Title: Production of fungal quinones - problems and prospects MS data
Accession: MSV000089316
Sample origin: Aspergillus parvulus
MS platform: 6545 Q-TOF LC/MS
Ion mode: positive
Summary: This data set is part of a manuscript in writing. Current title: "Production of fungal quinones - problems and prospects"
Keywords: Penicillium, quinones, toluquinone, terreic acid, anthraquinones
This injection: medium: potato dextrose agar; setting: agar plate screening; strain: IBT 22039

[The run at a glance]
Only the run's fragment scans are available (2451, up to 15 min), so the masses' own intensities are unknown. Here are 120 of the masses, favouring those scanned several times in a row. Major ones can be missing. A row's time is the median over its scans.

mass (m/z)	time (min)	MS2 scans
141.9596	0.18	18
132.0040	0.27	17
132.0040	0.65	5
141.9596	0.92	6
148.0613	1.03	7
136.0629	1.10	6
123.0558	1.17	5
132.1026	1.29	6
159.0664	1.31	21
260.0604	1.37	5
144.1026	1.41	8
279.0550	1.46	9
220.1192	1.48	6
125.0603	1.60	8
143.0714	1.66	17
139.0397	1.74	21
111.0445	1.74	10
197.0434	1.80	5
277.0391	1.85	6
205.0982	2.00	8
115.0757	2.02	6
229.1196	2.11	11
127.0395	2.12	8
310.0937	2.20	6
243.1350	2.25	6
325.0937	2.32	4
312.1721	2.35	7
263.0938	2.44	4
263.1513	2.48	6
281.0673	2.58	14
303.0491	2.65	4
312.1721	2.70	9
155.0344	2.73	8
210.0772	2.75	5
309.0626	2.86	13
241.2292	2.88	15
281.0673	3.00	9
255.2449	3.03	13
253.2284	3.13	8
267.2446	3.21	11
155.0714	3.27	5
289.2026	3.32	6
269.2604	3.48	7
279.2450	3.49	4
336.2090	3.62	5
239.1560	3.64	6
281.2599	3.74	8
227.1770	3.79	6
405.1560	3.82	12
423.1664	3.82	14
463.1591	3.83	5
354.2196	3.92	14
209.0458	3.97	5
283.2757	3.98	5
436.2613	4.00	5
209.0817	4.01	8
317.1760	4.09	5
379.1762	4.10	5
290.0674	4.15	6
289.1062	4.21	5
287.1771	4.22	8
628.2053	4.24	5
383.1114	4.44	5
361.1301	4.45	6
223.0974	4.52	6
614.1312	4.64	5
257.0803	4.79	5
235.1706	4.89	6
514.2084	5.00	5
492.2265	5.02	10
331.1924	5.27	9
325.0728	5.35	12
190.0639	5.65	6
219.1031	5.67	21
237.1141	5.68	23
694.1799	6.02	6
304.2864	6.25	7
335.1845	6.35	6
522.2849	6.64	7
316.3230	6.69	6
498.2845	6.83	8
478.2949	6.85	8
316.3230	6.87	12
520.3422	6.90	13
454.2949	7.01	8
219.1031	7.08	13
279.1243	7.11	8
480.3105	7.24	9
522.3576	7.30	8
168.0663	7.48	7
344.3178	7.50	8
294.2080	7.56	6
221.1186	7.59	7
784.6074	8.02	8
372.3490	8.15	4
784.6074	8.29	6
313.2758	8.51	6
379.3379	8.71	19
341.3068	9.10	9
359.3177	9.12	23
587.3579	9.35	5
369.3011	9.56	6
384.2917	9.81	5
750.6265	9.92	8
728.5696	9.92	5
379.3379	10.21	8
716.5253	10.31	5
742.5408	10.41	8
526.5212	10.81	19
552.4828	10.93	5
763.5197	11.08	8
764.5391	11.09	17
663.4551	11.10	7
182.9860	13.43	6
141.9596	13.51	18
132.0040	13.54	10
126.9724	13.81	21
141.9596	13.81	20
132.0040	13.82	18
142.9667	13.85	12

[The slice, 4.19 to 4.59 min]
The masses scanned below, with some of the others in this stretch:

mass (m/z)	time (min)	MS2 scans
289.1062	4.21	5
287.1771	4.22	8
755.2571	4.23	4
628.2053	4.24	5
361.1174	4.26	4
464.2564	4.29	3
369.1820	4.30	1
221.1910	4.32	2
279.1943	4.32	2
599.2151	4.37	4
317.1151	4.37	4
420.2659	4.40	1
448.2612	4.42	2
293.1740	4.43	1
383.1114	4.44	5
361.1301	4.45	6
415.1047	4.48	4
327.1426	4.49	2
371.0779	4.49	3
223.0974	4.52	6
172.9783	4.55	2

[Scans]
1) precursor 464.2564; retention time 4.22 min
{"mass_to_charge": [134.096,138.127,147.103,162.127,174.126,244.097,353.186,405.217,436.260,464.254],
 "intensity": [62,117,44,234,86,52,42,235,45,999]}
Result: C27H34N3O4+; most likely C27H33N3O4 as [M+H]+. No structure assigned. (p = 0.97).
Fragment ions: 134.096 C9H12N+ | 138.127 C9H16N+ | 147.103 C10H13N+• | 162.127 C11H16N+ | 174.126 C12H16N+ | 244.097 C17H12N2+• | 464.254 C27H34N3O4+ (precursor)
Structure candidates for C27H33N3O4 [M+H]+, most likely first: Paraherquamide b, CN1C(=O)C23CCCN2CC12CC1(C(=O)Nc4c1ccc1c4OC=CC(C)(C)O1)C(C)(C)C2C3 29% | C=C1COc2ccc3c(c2OC1)NC(=O)C31CC23CN4CCCCC4(CC2C1(C)C)C(=O)N3C 4% | none of these 67%

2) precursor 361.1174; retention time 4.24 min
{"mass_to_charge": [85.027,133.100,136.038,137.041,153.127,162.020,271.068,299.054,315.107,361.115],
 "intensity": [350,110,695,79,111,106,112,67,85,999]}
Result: Tentative formulas, best first: C14H22N2O7P+ 0.22; C16H17N4O6+ 0.11. Mass differences fit CH2O2 to 315.107. By mass alone: 153.127 C10H17O+, 133.100 C10H13+, 85.027 C4H5O2+.

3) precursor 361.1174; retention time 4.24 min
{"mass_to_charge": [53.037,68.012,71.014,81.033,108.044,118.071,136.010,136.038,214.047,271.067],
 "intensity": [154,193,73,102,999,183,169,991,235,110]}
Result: By mass alone: 81.033 C5H5O+, 68.012 C3H2NO+.

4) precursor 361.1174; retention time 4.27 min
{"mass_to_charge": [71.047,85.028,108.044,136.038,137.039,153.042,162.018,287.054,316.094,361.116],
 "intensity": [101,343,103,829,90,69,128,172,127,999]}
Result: Tentative formulas, best first: C14H22N2O7P+ 0.16. By mass alone: 108.044 C6H6NO+, 85.028 C4H5O2+.

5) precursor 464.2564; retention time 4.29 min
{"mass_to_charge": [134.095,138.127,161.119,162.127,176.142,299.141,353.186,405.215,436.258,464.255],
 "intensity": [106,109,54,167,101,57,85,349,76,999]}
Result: Tentative formulas, best first: C27H34N3O4+ 0.41. By mass alone: 162.127 C11H16N+, 138.127 C9H16N+, 134.095 C9H12N+.

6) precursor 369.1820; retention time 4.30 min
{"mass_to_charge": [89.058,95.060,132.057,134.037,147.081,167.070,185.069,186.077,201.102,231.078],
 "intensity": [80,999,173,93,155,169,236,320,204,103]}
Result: Ion formula probably C21H25N2O4+. (p = 0.56).
Fragment ions: 95.060 C5H7N2+ | 167.070 C9H11O3+ | 185.069 C11H9N2O+ | 186.077 C11H10N2O+• | 201.102 C12H13N2O+
Structure candidates for C21H24N2O4 [M+H]+, most likely first: COc1ccc2[nH]c3c(c2c1)CCNC3c1cc(OC)c(OC)c(OC)c1 34% | none of these 66%

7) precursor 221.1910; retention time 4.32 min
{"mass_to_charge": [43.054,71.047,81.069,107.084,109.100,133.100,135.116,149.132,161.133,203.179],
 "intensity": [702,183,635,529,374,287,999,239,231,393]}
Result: Composition C15H25O+; not identified further. (p = 1.00).
Fragment ions: 43.054 C3H7+ | 81.069 C6H9+ | 107.084 C8H11+ | 109.100 C8H13+ | 133.100 C10H13+ loss of C5H12O | 135.116 C10H15+ loss of C5H10O | 149.132 C11H17+ loss of C4H8O | 203.179 C15H23+ loss of H2O

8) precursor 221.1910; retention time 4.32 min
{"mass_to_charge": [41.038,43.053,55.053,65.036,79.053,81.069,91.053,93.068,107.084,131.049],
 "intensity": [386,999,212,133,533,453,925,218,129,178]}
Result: C15H25O+; most likely C15H24O as [M+H]+. No structure assigned. (p = 0.74).
Fragment ions: 41.038 C3H5+ | 43.053 C3H7+ | 79.053 C6H7+ | 81.069 C6H9+ | 91.053 C7H7+ | 93.068 C7H9+ | 107.084 C8H11+
Structure candidates for C15H24O [M+H]+, most likely first: b-Caryophyllene oxide, C=C1CCC2OC2(C)CCC2C1CC2(C)C 8% | 6,9,12-Pentadecatrien-2-one, CCC=CCC=CCC=CCCCC(C)=O 4% | none of these 88%

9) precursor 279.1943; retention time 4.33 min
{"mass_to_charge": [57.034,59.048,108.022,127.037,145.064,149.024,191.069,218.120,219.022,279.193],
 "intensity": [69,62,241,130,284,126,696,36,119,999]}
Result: By mass alone: 59.048 C3H7O+, 57.034 C3H5O+.

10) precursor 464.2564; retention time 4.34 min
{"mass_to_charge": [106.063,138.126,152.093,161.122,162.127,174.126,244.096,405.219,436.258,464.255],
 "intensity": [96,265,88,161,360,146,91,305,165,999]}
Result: By mass alone: 174.126 C12H16N+, 162.127 C11H16N+, 138.126 C9H16N+.

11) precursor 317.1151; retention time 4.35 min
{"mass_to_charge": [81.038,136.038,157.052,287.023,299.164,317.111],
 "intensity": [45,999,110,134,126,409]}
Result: C16H17N2O5+; most likely C16H16N2O5 as [M+H]+. No structure assigned. This scan alone may not settle the call. (p = 0.86).
Fragment ions: 136.038 C7H6NO2+ | 157.052 C10H7NO+• | 317.111 C16H17N2O5+ (precursor)

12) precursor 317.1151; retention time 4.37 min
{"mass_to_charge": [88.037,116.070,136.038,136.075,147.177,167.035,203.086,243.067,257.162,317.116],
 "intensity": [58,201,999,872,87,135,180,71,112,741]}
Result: Tentative formulas, best first: C16H17N2O5+ 0.77. The first would be C16H16N2O5 as [M+H]+. Assuming C16H17N2O5+: assigned product ions: 136.075 C8H10NO+, 136.038 C7H6NO2+, 116.070 C5H10NO2+.

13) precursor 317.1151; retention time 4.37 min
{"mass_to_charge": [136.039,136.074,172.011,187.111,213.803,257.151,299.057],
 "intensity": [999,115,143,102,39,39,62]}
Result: C16H17N2O5+; most likely C16H16N2O5 as [M+H]+. No structure assigned. This scan alone may not settle the call. (p = 0.86).
Fragment ions: 136.039 C7H6NO2+ | 136.074 C8H10NO+ | 187.111 C13H15O+

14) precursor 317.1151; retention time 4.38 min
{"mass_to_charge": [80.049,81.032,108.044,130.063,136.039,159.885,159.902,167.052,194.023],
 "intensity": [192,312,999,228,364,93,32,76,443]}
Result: C16H17N2O5+; most likely C16H16N2O5 as [M+H]+. No structure assigned. (p = 0.92).
Fragment ions: 80.049 C5H6N+ | 81.032 C5H5O+ | 108.044 C6H6NO+ | 136.039 C7H6NO2+

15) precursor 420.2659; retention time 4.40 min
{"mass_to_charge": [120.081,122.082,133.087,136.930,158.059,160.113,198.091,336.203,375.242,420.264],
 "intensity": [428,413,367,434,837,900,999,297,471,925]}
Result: By mass alone: 120.081 C8H10N+.

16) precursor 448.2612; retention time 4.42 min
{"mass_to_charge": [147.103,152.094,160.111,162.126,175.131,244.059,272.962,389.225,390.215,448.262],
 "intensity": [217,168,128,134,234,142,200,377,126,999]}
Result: By mass alone: 162.126 C11H16N+, 160.111 C11H14N+.

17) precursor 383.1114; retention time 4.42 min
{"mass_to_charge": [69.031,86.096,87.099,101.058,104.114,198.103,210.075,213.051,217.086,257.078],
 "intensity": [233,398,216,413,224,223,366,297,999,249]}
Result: By mass alone: 86.096 C5H12N+.

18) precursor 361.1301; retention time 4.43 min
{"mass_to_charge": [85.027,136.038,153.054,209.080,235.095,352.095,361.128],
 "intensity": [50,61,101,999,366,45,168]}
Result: Ion formula probably C19H21O7+. (p = 0.73).
Fragment ions: 85.027 C4H5O2+ | 153.054 C8H9O3+ | 209.080 C11H13O4+ | 235.095 C13H15O4+ | 361.128 C19H21O7+ (precursor)

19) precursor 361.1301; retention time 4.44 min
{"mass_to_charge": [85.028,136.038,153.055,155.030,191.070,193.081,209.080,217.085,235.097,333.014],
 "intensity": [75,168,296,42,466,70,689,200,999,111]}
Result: Composition C19H21O7+; not identified further. This scan alone may not settle the call.

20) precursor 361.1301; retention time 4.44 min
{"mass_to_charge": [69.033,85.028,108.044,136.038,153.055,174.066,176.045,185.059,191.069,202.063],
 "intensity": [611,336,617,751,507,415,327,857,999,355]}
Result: Composition C19H21O7+; not identified further. (p = 0.95).
Fragment ions: 69.033 C4H5O+ | 85.028 C4H5O2+ | 174.066 C11H10O2+• | 176.045 C10H8O3+• | 185.059 C12H9O2+ | 191.069 C11H11O3+

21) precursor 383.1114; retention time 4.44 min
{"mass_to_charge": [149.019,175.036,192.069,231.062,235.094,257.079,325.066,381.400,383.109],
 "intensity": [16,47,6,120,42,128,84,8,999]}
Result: Composition C19H20NaO7+; not identified further. This ion alone may not settle the call. (p = 0.93).
Fragment ions: 149.019 C6H6NaO3+ | 175.036 C8H8NaO3+ | 231.062 C11H12NaO4+ | 257.079 C15H13O4+ | 383.109 C19H20NaO7+ (precursor)

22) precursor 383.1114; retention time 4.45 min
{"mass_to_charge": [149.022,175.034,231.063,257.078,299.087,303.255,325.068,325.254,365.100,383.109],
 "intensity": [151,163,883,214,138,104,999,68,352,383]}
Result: Composition C19H20NaO7+; not identified further. This ion alone may not settle the call. (p = 0.93).
Fragment ions: 149.022 C8H5O3+ | 175.034 C8H8NaO3+ | 231.063 C13H11O4+ | 257.078 C15H13O4+ | 299.087 C15H16NaO5+ loss of C4H4O2 | 383.109 C19H20NaO7+ (precursor)

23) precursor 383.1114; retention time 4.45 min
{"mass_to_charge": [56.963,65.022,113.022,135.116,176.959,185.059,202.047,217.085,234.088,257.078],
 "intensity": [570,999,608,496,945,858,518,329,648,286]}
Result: Composition C19H20NaO7+; not identified further. This ion alone may not settle the call.

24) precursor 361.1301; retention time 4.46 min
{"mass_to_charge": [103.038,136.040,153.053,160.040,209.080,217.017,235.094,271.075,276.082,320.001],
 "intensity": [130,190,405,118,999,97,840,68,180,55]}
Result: Ion formula probably C19H21O7+. (p = 0.73).
Fragment ions: 103.038 C4H7O3+ | 153.053 C8H9O3+ | 209.080 C11H13O4+ | 235.094 C13H15O4+ | 271.075 C19H11O2+

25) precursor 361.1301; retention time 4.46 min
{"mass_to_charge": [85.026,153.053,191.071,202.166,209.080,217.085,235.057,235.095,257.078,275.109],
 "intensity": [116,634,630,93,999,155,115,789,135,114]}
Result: Ion formula probably C19H21O7+. (p = 0.73).
Fragment ions: 153.053 C8H9O3+ | 209.080 C11H13O4+ | 217.085 C13H13O3+ | 235.095 C13H15O4+ | 257.078 C15H13O4+

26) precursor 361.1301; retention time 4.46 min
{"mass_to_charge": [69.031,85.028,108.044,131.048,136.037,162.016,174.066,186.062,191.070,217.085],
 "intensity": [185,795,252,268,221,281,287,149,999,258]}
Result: Composition C19H21O7+; not identified further. (p = 0.97).
Fragment ions: 85.028 C4H5O2+ | 131.048 C9H7O+ | 174.066 C11H10O2+• | 191.070 C11H11O3+ | 217.085 C13H13O3+

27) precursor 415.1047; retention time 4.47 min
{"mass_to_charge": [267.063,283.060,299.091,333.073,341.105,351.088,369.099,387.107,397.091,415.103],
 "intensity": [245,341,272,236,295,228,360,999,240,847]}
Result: Ion formula probably C22H15N4O5+. (p = 0.55).
Fragment ions: 299.091 C18H11N4O+ | 387.107 C21H15N4O4+ loss of CO | 397.091 C22H13N4O4+ loss of H2O | 415.103 C22H15N4O5+ (precursor)

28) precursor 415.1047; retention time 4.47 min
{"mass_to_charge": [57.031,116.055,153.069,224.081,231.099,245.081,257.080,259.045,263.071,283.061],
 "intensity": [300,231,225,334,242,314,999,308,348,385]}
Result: Ion formula probably C21H19O9+. This scan alone may not settle the call.

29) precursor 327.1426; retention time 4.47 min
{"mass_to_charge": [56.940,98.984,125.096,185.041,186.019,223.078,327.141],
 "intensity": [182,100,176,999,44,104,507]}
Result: Tentative formulas, best first: C14H24NaO7+ 0.15. By mass alone: 125.096 C8H13O+.

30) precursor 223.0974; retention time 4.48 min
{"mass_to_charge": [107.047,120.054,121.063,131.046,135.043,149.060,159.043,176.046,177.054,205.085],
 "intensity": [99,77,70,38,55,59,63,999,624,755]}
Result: C12H15O4+; most likely C12H14O4 as [M+H]+. No structure assigned. (p = 0.95).
Fragment ions: 107.047 C7H7O+ | 121.063 C8H9O+ | 135.043 C8H7O2+ loss of C4H8O2 | 159.043 C10H7O2+ | 176.046 C10H8O3+• | 205.085 C12H13O3+ loss of H2O

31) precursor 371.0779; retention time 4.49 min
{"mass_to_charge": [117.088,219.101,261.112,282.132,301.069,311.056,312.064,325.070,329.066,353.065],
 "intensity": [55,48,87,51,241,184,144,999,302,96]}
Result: Ion formula probably C19H15O8+. This scan alone may not settle the call. (p = 0.70).
Fragment ions: 301.069 C16H13O6+ loss of C3H2O2 | 325.070 C18H13O6+ loss of CH2O2 | 353.065 C19H13O7+ loss of H2O

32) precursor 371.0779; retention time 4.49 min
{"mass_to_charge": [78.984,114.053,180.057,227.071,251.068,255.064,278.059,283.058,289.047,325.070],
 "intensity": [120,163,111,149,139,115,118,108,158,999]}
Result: Ion formula probably C19H15O8+. This scan alone may not settle the call. (p = 0.70).
Fragment ions: 251.068 C16H11O3+ | 255.064 C15H11O4+ | 283.058 C16H11O5+ loss of C3H4O3 | 325.070 C18H13O6+ loss of CH2O2

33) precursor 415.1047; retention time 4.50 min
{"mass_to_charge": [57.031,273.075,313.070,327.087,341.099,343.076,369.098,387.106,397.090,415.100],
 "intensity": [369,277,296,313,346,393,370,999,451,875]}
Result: Ion formula probably C21H19O9+. (p = 0.85).
Fragment ions: 273.075 C15H13O5+ | 313.070 C17H13O6+ | 341.099 C19H17O6+ loss of C2H2O3 | 387.106 C20H19O8+ loss of CO | 397.090 C21H17O8+ loss of H2O | 415.100 C21H19O9+ (precursor)

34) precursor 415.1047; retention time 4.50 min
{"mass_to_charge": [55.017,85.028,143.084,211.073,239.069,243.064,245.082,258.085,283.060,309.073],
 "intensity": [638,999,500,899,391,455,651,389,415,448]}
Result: Mass differences fit C5H8O4 to 283.060, C6H8O6 to 239.069. By mass alone: 143.084 C11H11+, 85.028 C4H5O2+, 55.017 C3H3O+.

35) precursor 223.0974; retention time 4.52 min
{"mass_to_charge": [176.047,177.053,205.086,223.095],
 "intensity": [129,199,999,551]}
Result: C12H15O4+; most likely C12H14O4 as [M+H]+. No structure assigned. (p = 0.95).
Fragment ions: 177.053 C10H9O3+ loss of C2H6O | 205.086 C12H13O3+ loss of H2O | 223.095 C12H15O4+ (precursor)

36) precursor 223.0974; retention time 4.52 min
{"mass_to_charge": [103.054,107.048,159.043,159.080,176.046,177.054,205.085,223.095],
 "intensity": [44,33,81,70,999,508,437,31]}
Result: C12H15O4+; most likely C12H14O4 as [M+H]+. No structure assigned. (p = 0.95).
Fragment ions: 103.054 C8H7+ | 159.043 C10H7O2+ | 159.080 C11H11O+ loss of CH2O2 + H2O | 176.046 C10H8O3+• | 177.054 C10H9O3+ loss of C2H6O | 205.085 C12H13O3+ loss of H2O | 223.095 C12H15O4+ (precursor)

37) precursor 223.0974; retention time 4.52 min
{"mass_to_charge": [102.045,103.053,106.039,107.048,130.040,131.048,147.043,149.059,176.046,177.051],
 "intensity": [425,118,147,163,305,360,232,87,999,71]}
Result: C12H15O4+; most likely C12H14O4 as [M+H]+. No structure assigned. (p = 0.92).
Fragment ions: 102.045 C8H6+• | 103.053 C8H7+ | 107.048 C7H7O+ | 130.040 C9H6O+• | 131.048 C9H7O+ loss of C3H8O3 | 147.043 C9H7O2+ loss of C3H8O2 | 149.059 C9H9O2+ loss of C3H6O2 | 176.046 C10H8O3+•

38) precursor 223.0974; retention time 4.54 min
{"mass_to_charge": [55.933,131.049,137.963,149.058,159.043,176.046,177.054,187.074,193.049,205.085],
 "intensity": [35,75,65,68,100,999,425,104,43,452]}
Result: C12H15O4+; most likely C12H14O4 as [M+H]+. No structure assigned. (p = 0.94).
Fragment ions: 149.058 C9H9O2+ loss of C3H6O2 | 159.043 C10H7O2+ | 176.046 C10H8O3+• | 177.054 C10H9O3+ loss of C2H6O | 187.074 C12H11O2+ loss of 2 H2O | 205.085 C12H13O3+ loss of H2O

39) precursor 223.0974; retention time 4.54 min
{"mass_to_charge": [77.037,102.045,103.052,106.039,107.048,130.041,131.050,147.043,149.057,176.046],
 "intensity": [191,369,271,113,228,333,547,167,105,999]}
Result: C12H15O4+; most likely C12H14O4 as [M+H]+. No structure assigned. (p = 0.93).
Fragment ions: 77.037 C6H5+ | 102.045 C8H6+• | 107.048 C7H7O+ | 130.041 C9H6O+• | 147.043 C9H7O2+ loss of C3H8O2 | 176.046 C10H8O3+•

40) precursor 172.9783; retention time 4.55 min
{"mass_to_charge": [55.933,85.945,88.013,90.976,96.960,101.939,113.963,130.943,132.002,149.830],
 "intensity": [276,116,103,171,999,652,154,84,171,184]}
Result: Likely inorganic or metal-containing ion. (p = 0.80)

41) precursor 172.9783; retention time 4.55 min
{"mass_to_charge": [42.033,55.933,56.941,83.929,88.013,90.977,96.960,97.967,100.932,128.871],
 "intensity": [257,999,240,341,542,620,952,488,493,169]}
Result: Likely inorganic or metal-containing ion. (p = 0.80)

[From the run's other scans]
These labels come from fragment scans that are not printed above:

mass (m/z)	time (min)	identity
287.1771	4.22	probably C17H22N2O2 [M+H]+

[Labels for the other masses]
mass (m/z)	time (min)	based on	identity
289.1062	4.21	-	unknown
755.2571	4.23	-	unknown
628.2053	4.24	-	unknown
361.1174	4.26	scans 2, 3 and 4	unknown
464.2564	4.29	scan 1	probably C27H33N3O4 [M+H]+
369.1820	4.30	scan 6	tentatively C21H25N2O4+
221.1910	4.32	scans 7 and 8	probably C15H24O [M+H]+
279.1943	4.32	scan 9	unknown
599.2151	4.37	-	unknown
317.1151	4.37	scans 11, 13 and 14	probably C16H16N2O5 [M+H]+
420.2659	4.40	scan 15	unknown
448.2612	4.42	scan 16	unknown
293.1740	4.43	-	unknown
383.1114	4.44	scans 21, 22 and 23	probably C19H20NaO7+
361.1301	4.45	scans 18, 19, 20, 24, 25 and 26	tentatively C19H21O7+
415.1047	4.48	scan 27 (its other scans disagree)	tentatively C22H15N4O5+
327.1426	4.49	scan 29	unknown
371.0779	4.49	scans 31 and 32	tentatively C19H15O8+
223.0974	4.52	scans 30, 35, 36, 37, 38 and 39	probably C12H14O4 [M+H]+
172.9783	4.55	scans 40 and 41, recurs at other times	probably an inorganic or metal-containing ion (perhaps background, or a peak's tail)